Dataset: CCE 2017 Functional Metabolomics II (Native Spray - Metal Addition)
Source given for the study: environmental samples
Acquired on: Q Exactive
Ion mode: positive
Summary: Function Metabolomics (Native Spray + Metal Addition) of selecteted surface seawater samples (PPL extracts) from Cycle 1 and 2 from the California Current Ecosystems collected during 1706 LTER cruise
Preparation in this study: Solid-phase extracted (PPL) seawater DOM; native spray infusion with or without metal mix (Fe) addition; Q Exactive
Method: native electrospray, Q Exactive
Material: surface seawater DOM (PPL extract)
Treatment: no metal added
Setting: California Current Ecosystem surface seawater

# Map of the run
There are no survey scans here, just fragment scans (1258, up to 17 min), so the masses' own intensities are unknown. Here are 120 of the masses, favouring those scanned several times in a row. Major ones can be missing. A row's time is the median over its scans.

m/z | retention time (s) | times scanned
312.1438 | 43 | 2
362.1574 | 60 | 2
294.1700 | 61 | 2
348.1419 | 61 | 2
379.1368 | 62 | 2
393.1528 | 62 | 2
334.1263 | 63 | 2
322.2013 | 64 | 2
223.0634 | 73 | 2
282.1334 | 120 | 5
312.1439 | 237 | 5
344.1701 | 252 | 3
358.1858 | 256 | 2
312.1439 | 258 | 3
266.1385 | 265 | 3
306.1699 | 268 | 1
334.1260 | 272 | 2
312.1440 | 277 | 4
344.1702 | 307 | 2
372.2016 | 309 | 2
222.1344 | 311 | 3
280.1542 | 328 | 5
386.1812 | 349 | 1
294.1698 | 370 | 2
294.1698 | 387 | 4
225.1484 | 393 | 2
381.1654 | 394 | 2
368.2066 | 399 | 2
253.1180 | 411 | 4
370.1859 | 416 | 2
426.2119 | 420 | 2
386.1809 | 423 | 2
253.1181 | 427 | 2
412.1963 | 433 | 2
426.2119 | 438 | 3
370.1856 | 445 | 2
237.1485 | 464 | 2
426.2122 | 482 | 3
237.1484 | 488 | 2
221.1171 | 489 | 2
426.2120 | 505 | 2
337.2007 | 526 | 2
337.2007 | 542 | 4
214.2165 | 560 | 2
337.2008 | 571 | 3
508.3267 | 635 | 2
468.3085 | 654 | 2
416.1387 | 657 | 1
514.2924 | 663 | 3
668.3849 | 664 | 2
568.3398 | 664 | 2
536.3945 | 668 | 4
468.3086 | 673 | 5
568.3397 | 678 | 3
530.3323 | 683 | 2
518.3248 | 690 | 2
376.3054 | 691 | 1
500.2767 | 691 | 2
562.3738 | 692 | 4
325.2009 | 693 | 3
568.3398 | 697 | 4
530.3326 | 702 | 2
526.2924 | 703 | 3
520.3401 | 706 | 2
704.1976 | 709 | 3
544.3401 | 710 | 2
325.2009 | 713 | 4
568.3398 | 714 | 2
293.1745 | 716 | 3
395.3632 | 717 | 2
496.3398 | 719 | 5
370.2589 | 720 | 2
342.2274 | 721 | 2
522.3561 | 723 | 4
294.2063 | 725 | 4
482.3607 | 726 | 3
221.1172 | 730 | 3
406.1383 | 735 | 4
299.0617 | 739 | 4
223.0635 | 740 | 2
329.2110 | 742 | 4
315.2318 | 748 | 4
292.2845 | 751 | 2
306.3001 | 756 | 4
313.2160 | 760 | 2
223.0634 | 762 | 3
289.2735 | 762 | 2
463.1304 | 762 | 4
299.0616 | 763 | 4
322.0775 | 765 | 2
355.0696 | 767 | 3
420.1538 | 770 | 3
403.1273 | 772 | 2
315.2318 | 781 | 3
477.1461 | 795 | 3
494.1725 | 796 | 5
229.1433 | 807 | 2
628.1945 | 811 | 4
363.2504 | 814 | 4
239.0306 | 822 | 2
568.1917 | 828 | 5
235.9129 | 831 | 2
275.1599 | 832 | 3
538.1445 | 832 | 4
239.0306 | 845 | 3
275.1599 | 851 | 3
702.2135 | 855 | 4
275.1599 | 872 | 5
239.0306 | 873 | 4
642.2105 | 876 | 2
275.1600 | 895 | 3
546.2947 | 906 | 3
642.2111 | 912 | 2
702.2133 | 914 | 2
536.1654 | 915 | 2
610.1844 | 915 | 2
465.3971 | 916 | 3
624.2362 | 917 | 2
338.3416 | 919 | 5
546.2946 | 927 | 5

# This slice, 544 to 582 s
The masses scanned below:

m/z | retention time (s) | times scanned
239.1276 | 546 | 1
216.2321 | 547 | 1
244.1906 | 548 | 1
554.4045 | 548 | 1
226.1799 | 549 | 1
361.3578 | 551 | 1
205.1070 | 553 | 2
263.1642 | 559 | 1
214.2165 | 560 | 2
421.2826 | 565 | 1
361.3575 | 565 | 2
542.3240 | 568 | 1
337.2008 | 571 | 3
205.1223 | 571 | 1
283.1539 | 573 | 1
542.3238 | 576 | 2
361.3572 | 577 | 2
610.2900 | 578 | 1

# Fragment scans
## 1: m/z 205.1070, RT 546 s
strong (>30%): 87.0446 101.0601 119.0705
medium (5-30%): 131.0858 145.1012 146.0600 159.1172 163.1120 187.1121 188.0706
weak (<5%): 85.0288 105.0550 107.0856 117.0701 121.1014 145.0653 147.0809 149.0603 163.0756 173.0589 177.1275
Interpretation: C9H17O5+; most likely C9H16O5 as [M+H]+. No structure assigned. Estimated probability 0.96.
Annotated peaks:
- 87.0446: C4H7O2+
- 101.0601: C5H9O2+
- 105.0550: C4H9O3+
- 119.0705: C5H11O3+ loss of C4H6O2

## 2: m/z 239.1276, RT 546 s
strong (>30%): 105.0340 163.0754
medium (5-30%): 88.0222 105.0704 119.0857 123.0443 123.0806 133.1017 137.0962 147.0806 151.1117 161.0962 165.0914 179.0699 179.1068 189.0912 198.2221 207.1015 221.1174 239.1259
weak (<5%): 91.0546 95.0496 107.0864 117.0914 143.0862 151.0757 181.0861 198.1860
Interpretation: C13H19O4+; most likely C13H18O4 as [M+H]+. No structure assigned. Estimated probability 0.99. Likely class: Benzene and substituted derivatives.
Annotated peaks:
- 91.0546: C7H7+
- 95.0496: C6H7O+
- 105.0340: C7H5O+
- 105.0704: C8H9+
- 107.0864: C8H11+
- 119.0857: C9H11+
- 123.0443: C7H7O2+
- 123.0806: C8H11O+
- 133.1017: C10H13+
- 137.0962: C9H13O+
- 147.0806: C10H11O+ loss of C3H8O3
- 151.0757: C9H11O2+ loss of C4H8O2
- 151.1117: C10H15O+ loss of C3H4O3
- 161.0962: C11H13O+ loss of C2H6O3
- 163.0754: C10H11O2+ loss of C3H8O2
- 165.0914: C10H13O2+ loss of C3H6O2
- 179.1068: C11H15O2+ loss of C2H4O2
- 181.0861: C10H13O3+ loss of C3H6O
- 189.0912: C12H13O2+
- 207.1015: C12H15O3+ loss of CH4O
- 221.1174: C13H17O3+ loss of H2O
- 239.1259: precursor

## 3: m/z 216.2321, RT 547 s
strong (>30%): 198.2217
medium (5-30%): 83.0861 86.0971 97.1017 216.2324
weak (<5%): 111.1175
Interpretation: Tentatively the lipid SPB 13:0;O (C13H29NO, [M+H]+). Estimated probability 0.59.
Annotated peaks:
- 83.0861: C6H11+
- 86.0971: C5H12N+
- 97.1017: C7H13+
- 198.2217: C13H28N+ loss of H2O
- 216.2324: precursor

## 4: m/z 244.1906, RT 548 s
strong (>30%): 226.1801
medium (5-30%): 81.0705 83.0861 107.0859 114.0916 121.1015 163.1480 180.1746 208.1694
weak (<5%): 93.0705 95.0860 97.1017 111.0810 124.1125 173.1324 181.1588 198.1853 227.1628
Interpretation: C13H26NO3+; most likely C13H25NO3 as [M+H]+. No structure assigned. Estimated probability 0.99. Likely class: Fatty Acyls.
Structure candidates for C13H25NO3 [M+H]+, most likely first:
- 13-amino-13-oxotridecanoic acid, NC(=O)CCCCCCCCCCCC(=O)O (in silico) 21%
- not listed 79%
Annotated peaks:
- 81.0705: C6H9+
- 83.0861: C6H11+
- 95.0860: C7H11+
- 97.1017: C7H13+
- 107.0859: C8H11+
- 114.0916: C6H12NO+
- 121.1015: C9H13+
- 163.1480: C12H19+
- 180.1746: C12H22N+ loss of CH2O2 + H2O
- 181.1588: C12H21O+ loss of CH5NO2
- 198.1853: C12H24NO+ loss of CH2O2
- 208.1694: C13H22NO+ loss of 2 H2O
- 226.1801: C13H24NO2+ loss of H2O

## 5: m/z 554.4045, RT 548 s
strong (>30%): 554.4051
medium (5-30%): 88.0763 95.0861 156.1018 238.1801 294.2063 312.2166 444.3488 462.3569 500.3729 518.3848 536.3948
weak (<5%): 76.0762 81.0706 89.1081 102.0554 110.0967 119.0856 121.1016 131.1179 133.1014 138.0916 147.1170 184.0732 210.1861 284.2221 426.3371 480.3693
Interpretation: Ion formula C31H56NO7+; adduct and structure open. Estimated probability 0.91.
Annotated peaks:
- 76.0762: C3H10NO+
- 81.0706: C6H9+
- 88.0763: C4H10NO+
- 95.0861: C7H11+
- 102.0554: C4H8NO2+
- 110.0967: C7H12N+
- 119.0856: C9H11+
- 121.1016: C9H13+
- 133.1014: C10H13+
- 138.0916: C8H12NO+
- 147.1170: C11H15+
- 156.1018: C8H14NO2+
- 210.1861: C13H24NO+
- 238.1801: C14H24NO2+
- 284.2221: C16H30NO3+
- 294.2063: C17H28NO3+
- 426.3371: C28H44NO2+
- 444.3488: C28H46NO3+
- 480.3693: C28H50NO5+ loss of C3H6O2
- 518.3848: C31H52NO5+ loss of 2 H2O
- 536.3948: C31H54NO6+ loss of H2O
- 554.4051: precursor

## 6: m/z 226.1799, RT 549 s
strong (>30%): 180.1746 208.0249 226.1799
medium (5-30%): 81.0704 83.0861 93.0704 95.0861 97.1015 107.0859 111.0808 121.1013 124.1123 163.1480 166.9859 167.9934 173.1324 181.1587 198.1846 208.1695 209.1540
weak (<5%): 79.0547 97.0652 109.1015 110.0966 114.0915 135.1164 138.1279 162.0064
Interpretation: Comes out with scan 4, and the two masses fit one molecule, C13H25NO3, as [M+H]+ there and [M+H-H2O]+ here. The ion is then C13H24NO2+.
Structure candidates, most likely first:
- 13-amino-13-oxotridecanoic acid, NC(=O)CCCCCCCCCCCC(=O)O as [M+H-H2O]+ (in silico) 8%
- 12-cyanododecanoic acid, N#CCCCCCCCCCCCC(=O)O as [M+H]+ 3%
- not listed 89%
Annotated peaks:
- 79.0547: C6H7+
- 81.0704: C6H9+
- 83.0861: C6H11+
- 93.0704: C7H9+
- 95.0861: C7H11+
- 97.0652: C6H9O+
- 97.1015: C7H13+
- 107.0859: C8H11+
- 109.1015: C8H13+
- 110.0966: C7H12N+
- 111.0808: C7H11O+
- 114.0915: C6H12NO+
- 121.1013: C9H13+
- 124.1123: C8H14N+
- 135.1164: C10H15+ loss of C3H9NO2
- 138.1279: C9H16N+ loss of C4H8O2
- 163.1480: C12H19+ loss of CH5NO2
- 173.1324: C13H17+ loss of 2 H2O + NH3
- 180.1746: C12H22N+ loss of CH2O2
- 181.1587: C12H21O+ loss of CH3NO
- 208.1695: C13H22NO+ loss of H2O
- 209.1540: C13H21O2+ loss of NH3
- 226.1799: precursor

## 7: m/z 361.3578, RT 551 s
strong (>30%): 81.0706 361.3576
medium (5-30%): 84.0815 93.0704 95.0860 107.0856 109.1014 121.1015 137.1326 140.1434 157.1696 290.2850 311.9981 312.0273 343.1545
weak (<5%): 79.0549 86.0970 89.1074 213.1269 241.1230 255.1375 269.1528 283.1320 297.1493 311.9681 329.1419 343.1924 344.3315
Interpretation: C24H45N2+; most likely C24H44N2 as [M+H]+. No structure assigned. Estimated probability 0.92.
Structure candidates for C24H44N2 [M+H]+, most likely first:
- CC(C)=CCCC(C)=CCCC(C)=CCN(CC=C(C)C)CCCCN (in silico) 21%
- not listed 79%
Annotated peaks:
- 79.0549: C6H7+
- 81.0706: C6H9+
- 84.0815: C5H10N+
- 86.0970: C5H12N+
- 89.1074: C4H13N2+
- 93.0704: C7H9+
- 95.0860: C7H11+
- 107.0856: C8H11+
- 109.1014: C8H13+
- 121.1015: C9H13+
- 137.1326: C10H17+
- 140.1434: C9H18N+
- 157.1696: C9H21N2+
- 290.2850: C20H36N+ loss of C4H9N
- 344.3315: C24H42N+ loss of NH3
- 361.3576: precursor

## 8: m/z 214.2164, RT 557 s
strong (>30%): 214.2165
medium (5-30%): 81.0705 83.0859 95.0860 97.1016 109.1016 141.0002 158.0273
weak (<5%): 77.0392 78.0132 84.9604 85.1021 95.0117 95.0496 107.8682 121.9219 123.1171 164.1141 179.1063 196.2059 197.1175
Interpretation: C13H28NO+; most likely C13H27NO as [M+H]+. No structure assigned. Estimated probability 0.86.
Annotated peaks:
- 81.0705: C6H9+
- 83.0859: C6H11+
- 85.1021: C6H13+
- 95.0860: C7H11+
- 97.1016: C7H13+
- 109.1016: C8H13+
- 196.2059: C13H26N+ loss of H2O
- 214.2165: precursor

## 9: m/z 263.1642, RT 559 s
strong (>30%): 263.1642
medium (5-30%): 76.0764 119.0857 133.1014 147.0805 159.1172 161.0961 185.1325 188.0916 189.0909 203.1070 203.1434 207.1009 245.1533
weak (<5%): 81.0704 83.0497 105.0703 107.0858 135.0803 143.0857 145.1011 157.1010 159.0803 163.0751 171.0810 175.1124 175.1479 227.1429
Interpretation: Ion formula C16H23O3+; adduct and structure open. Estimated probability 1.00.
Annotated peaks:
- 81.0704: C6H9+
- 83.0497: C5H7O+
- 105.0703: C8H9+
- 107.0858: C8H11+
- 119.0857: C9H11+
- 133.1014: C10H13+
- 135.0803: C9H11O+
- 143.0857: C11H11+
- 145.1011: C11H13+
- 147.0805: C10H11O+
- 157.1010: C12H13+
- 159.0803: C11H11O+
- 159.1172: C12H15+
- 161.0961: C11H13O+
- 163.0751: C10H11O2+
- 175.1124: C12H15O+ loss of C4H8O2
- 175.1479: C13H19+ loss of C3H4O3
- 185.1325: C14H17+ loss of C2H6O3
- 189.0909: C12H13O2+ loss of C4H10O
- 203.1070: C13H15O2+ loss of C3H8O
- 203.1434: C14H19O+ loss of C2H4O2
- 227.1429: C16H19O+ loss of 2 H2O
- 263.1642: precursor

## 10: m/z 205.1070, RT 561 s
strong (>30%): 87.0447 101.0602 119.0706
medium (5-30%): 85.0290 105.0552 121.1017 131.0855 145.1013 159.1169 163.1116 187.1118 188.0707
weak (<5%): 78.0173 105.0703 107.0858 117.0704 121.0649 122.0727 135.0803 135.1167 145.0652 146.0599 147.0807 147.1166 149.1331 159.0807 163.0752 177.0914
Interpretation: C9H17O5+; most likely C9H16O5 as [M+H]+. No structure assigned. Estimated probability 0.96.
Annotated peaks:
- 85.0290: C4H5O2+
- 87.0447: C4H7O2+
- 101.0602: C5H9O2+
- 105.0552: C4H9O3+
- 119.0706: C5H11O3+ loss of C4H6O2

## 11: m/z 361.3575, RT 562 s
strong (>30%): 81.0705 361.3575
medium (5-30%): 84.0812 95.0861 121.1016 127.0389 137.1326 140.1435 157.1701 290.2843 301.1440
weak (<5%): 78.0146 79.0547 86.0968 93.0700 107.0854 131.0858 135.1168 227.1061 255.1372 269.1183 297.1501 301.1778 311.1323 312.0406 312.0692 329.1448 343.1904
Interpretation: C24H45N2+; most likely C24H44N2 as [M+H]+. No structure assigned. Estimated probability 0.92.
Structure candidates for C24H44N2 [M+H]+, most likely first:
- CC(C)=CCCC(C)=CCCC(C)=CCN(CC=C(C)C)CCCCN (in silico) 21%
- not listed 79%
Annotated peaks:
- 79.0547: C6H7+
- 81.0705: C6H9+
- 84.0812: C5H10N+
- 86.0968: C5H12N+
- 93.0700: C7H9+
- 95.0861: C7H11+
- 107.0854: C8H11+
- 121.1016: C9H13+
- 131.0858: C10H11+
- 135.1168: C10H15+
- 137.1326: C10H17+
- 140.1435: C9H18N+
- 157.1701: C9H21N2+
- 290.2843: C20H36N+ loss of C4H9N
- 361.3575: precursor

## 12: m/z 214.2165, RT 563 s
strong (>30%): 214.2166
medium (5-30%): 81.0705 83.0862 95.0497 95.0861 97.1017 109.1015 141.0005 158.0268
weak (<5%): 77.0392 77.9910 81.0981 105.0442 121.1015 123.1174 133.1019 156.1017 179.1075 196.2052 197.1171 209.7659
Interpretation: Ion formula C13H28NO+; adduct and structure open. Estimated probability 0.95.
Annotated peaks:
- 81.0705: C6H9+
- 83.0862: C6H11+
- 95.0861: C7H11+
- 97.1017: C7H13+
- 109.1015: C8H13+
- 214.2166: precursor

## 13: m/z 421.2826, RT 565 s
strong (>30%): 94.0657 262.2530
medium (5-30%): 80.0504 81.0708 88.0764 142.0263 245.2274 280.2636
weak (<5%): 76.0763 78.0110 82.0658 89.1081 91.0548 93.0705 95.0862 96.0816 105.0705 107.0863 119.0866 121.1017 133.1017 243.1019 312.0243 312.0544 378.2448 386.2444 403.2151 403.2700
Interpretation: C20H42N2O5P+; most likely C20H41N2O5P as [M+H]+. No structure assigned. Estimated probability 0.96. Likely class: Organic phosphoric acids and derivatives.
Structure candidates for C20H41N2O5P [M+H]+, most likely first:
- CCCCCCCCCC=CCCC=CC(O)C(N)COP(=O)(O)OCCN (in silico) 16%
- not listed 84%
Annotated peaks:
- 80.0504: C5H6N+
- 81.0708: C6H9+
- 88.0764: C4H10NO+
- 91.0548: C7H7+
- 93.0705: C7H9+
- 94.0657: C6H8N+
- 96.0816: C6H10N+
- 105.0705: C8H9+
- 119.0866: C9H11+
- 142.0263: C2H9NO4P+
- 245.2274: C18H29+
- 262.2530: C18H32N+
- 280.2636: C18H34NO+

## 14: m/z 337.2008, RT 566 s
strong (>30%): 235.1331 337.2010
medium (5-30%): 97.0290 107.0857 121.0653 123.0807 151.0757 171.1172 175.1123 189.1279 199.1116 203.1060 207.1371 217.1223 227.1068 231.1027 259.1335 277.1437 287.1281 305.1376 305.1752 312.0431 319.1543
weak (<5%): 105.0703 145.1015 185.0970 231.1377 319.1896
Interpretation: C19H29O5+; most likely C19H28O5 as [M+H]+. No structure assigned. Estimated probability 0.80.
Annotated peaks:
- 97.0290: C5H5O2+
- 105.0703: C8H9+
- 107.0857: C8H11+
- 121.0653: C8H9O+
- 123.0807: C8H11O+
- 145.1015: C11H13+
- 151.0757: C9H11O2+
- 171.1172: C13H15+
- 175.1123: C12H15O+
- 185.0970: C13H13O+
- 189.1279: C13H17O+
- 217.1223: C14H17O2+
- 231.1377: C15H19O2+
- 235.1331: C14H19O3+
- 259.1335: C16H19O3+
- 277.1437: C16H21O4+ loss of C3H8O
- 305.1752: C18H25O4+ loss of CH4O
- 337.2010: precursor

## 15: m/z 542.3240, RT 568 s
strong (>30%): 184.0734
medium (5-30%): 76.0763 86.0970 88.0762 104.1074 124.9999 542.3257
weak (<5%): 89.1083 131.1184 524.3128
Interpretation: lysophosphatidylcholine; LPC 20:5; C28H48NO7P; [M+H]+.
Annotated peaks:
- 76.0763: C3H10NO+
- 86.0970: C5H12N+
- 88.0762: C4H10NO+
- 104.1074: C5H14NO+
- 124.9999: C2H6O4P+
- 184.0734: C5H15NO4P+
- 542.3257: precursor

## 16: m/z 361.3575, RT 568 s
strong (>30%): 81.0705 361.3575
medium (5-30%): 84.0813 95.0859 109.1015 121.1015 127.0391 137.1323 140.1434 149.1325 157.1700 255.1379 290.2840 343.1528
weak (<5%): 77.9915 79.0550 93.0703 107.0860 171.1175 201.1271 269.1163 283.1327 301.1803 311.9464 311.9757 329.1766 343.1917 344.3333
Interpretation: C24H45N2+; most likely C24H44N2 as [M+H]+. No structure assigned. Estimated probability 0.87.
Annotated peaks:
- 79.0550: C6H7+
- 81.0705: C6H9+
- 84.0813: C5H10N+
- 93.0703: C7H9+
- 95.0859: C7H11+
- 107.0860: C8H11+
- 109.1015: C8H13+
- 121.1015: C9H13+
- 137.1323: C10H17+
- 140.1434: C9H18N+
- 149.1325: C11H17+
- 157.1700: C9H21N2+
- 171.1175: C13H15+
- 290.2840: C20H36N+ loss of C4H9N
- 344.3333: C24H42N+ loss of NH3
- 361.3575: precursor

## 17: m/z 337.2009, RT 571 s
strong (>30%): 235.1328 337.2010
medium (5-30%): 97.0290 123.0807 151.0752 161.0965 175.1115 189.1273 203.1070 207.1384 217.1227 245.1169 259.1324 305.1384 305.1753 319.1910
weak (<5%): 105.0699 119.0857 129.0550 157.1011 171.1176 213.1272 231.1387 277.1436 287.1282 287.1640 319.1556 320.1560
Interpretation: Ion formula C19H29O5+; adduct and structure open. Estimated probability 0.99.
Annotated peaks:
- 97.0290: C5H5O2+
- 105.0699: C8H9+
- 119.0857: C9H11+
- 123.0807: C8H11O+
- 129.0550: C6H9O3+
- 151.0752: C9H11O2+
- 157.1011: C12H13+
- 161.0965: C11H13O+
- 171.1176: C13H15+
- 175.1115: C12H15O+
- 189.1273: C13H17O+
- 203.1070: C13H15O2+
- 207.1384: C13H19O2+
- 217.1227: C14H17O2+
- 231.1387: C15H19O2+
- 235.1328: C14H19O3+
- 277.1436: C16H21O4+ loss of C3H8O
- 287.1640: C18H23O3+
- 305.1753: C18H25O4+ loss of CH4O
- 319.1910: C19H27O4+ loss of H2O
- 337.2010: precursor

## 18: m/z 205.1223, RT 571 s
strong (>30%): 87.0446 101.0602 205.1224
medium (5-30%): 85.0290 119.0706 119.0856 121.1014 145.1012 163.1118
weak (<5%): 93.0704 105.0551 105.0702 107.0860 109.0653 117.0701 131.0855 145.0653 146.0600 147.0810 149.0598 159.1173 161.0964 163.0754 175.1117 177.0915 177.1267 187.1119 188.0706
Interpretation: Best ion formula, uncertain: C13H17O2+. The call may need more than this one scan. Estimated probability 0.84.
Annotated peaks:
- 85.0290: C4H5O2+
- 87.0446: C4H7O2+
- 93.0704: C7H9+
- 101.0602: C5H9O2+
- 105.0702: C8H9+
- 107.0860: C8H11+ loss of C5H6O2
- 109.0653: C7H9O+ loss of C6H8O
- 117.0701: C9H9+ loss of C4H8O2
- 119.0856: C9H11+ loss of C4H6O2
- 121.1014: C9H13+ loss of C4H4O2
- 131.0855: C10H11+ loss of C3H6O2
- 145.0653: C10H9O+ loss of C3H8O
- 145.1012: C11H13+ loss of C2H4O2
- 147.0810: C10H11O+ loss of C3H6O
- 149.0598: C9H9O2+ loss of C4H8
- 159.1173: C12H15+ loss of CH2O2
- 161.0964: C11H13O+ loss of C2H4O
- 163.1118: C11H15O+ loss of C2H2O
- 175.1117: C12H15O+ loss of CH2O
- 177.0915: C11H13O2+ loss of C2H4
- 187.1119: C13H15O+ loss of H2O
- 205.1224: precursor

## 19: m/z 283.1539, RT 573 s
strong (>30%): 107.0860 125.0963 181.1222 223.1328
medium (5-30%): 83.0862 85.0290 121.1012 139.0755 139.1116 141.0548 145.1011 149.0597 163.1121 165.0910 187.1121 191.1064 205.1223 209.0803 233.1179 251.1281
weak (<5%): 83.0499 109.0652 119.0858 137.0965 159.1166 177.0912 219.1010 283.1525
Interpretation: C15H23O5+; most likely C15H22O5 as [M+H]+. No structure assigned. Estimated probability 0.88.
Annotated peaks:
- 83.0499: C5H7O+
- 83.0862: C6H11+
- 85.0290: C4H5O2+
- 107.0860: C8H11+
- 109.0652: C7H9O+
- 121.1012: C9H13+
- 125.0963: C8H13O+
- 139.0755: C8H11O2+
- 139.1116: C9H15O+
- 141.0548: C7H9O3+
- 145.1011: C11H13+
- 149.0597: C9H9O2+
- 163.1121: C11H15O+
- 165.0910: C10H13O2+
- 181.1222: C11H17O2+
- 187.1121: C13H15O+
- 191.1064: C12H15O2+ loss of C3H8O3
- 205.1223: C13H17O2+ loss of C2H6O3
- 223.1328: C13H19O3+ loss of C2H4O2
- 233.1179: C14H17O3+
- 251.1281: C14H19O4+ loss of CH4O
- 283.1525: precursor

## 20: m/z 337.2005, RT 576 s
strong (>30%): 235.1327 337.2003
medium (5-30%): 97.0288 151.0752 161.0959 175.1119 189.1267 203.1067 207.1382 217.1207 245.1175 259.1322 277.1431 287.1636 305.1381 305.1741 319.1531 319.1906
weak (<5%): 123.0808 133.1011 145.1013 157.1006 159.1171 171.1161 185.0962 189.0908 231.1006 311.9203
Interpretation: Ion formula C19H29O5+; adduct and structure open. Estimated probability 0.99.
Annotated peaks:
- 97.0288: C5H5O2+
- 123.0808: C8H11O+
- 133.1011: C10H13+
- 145.1013: C11H13+
- 151.0752: C9H11O2+
- 159.1171: C12H15+
- 161.0959: C11H13O+
- 175.1119: C12H15O+
- 185.0962: C13H13O+
- 189.0908: C12H13O2+
- 203.1067: C13H15O2+
- 207.1382: C13H19O2+
- 235.1327: C14H19O3+
- 319.1906: C19H27O4+ loss of H2O
- 337.2003: precursor

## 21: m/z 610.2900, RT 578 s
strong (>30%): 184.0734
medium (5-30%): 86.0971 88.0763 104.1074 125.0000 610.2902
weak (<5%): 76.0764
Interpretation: Fragments with one fitting formula: 104.1074 C5H14NO+, 88.0763 C4H10NO+, 86.0971 C5H12N+. Possible markers: 104.1074 (choline).

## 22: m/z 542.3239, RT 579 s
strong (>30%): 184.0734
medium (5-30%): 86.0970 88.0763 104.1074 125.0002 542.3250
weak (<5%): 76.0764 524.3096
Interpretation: Lipid: LPC 20:5 (C28H48NO7P, [M+H]+).
Annotated peaks:
- 86.0970: C5H12N+
- 88.0763: C4H10NO+
- 104.1074: C5H14NO+
- 125.0002: C2H6O4P+
- 184.0734: C5H15NO4P+
- 542.3250: precursor

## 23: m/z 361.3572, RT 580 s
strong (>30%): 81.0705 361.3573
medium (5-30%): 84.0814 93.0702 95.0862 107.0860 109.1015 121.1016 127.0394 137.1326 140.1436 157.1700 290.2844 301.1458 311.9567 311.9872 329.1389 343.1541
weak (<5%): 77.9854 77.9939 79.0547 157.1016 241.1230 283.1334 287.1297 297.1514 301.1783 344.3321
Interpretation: C24H45N2+; most likely C24H44N2 as [M+H]+. No structure assigned. Estimated probability 0.92.
Structure candidates for C24H44N2 [M+H]+, most likely first:
- CC(C)=CCCC(C)=CCCC(C)=CCN(CC=C(C)C)CCCCN (in silico) 21%
- not listed 79%
Annotated peaks:
- 79.0547: C6H7+
- 81.0705: C6H9+
- 84.0814: C5H10N+
- 93.0702: C7H9+
- 95.0862: C7H11+
- 107.0860: C8H11+
- 109.1015: C8H13+
- 121.1016: C9H13+
- 137.1326: C10H17+
- 140.1436: C9H18N+
- 157.1016: C12H13+
- 157.1700: C9H21N2+
- 290.2844: C20H36N+ loss of C4H9N
- 344.3321: C24H42N+ loss of NH3
- 361.3573: precursor

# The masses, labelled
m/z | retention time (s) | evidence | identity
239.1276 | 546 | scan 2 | probably C13H18O4 [M+H]+
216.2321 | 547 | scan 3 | tentatively SPB 13:0;O, C13H29NO [M+H]+
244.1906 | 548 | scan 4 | probably C13H25NO3 [M+H]+
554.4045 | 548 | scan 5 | C31H56NO7+
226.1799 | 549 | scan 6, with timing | probably [M+H-H2O]+ of the molecule that gives 244.1906 (C13H25NO3)
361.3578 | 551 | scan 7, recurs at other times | probably C24H44N2 [M+H]+ (perhaps background, or a peak's tail)
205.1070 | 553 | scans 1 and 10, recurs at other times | probably C9H16O5 [M+H]+ (perhaps background, or a peak's tail)
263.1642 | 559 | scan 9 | C16H23O3+
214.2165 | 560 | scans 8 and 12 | probably C13H27NO [M+H]+
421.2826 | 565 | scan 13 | probably C20H41N2O5P [M+H]+
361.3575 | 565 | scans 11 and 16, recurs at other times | probably C24H44N2 [M+H]+ (perhaps background, or a peak's tail)
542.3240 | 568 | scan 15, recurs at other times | LPC 20:5, C28H48NO7P [M+H]+ (perhaps background, or a peak's tail)
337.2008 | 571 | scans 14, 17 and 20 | probably C19H28O5 [M+H]+
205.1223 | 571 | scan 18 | tentatively C13H17O2+
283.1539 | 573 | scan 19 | probably C15H22O5 [M+H]+
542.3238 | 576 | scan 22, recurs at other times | LPC 20:5, C28H48NO7P [M+H]+ (perhaps background, or a peak's tail)
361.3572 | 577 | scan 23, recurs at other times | probably C24H44N2 [M+H]+ (perhaps background, or a peak's tail)
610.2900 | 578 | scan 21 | not assigned

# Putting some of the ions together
- At 548 s, 2 masses probably come from one molecule, C13H25NO3: 244.1906 [M+H]+ and 226.1799 [M+H-H2O]+.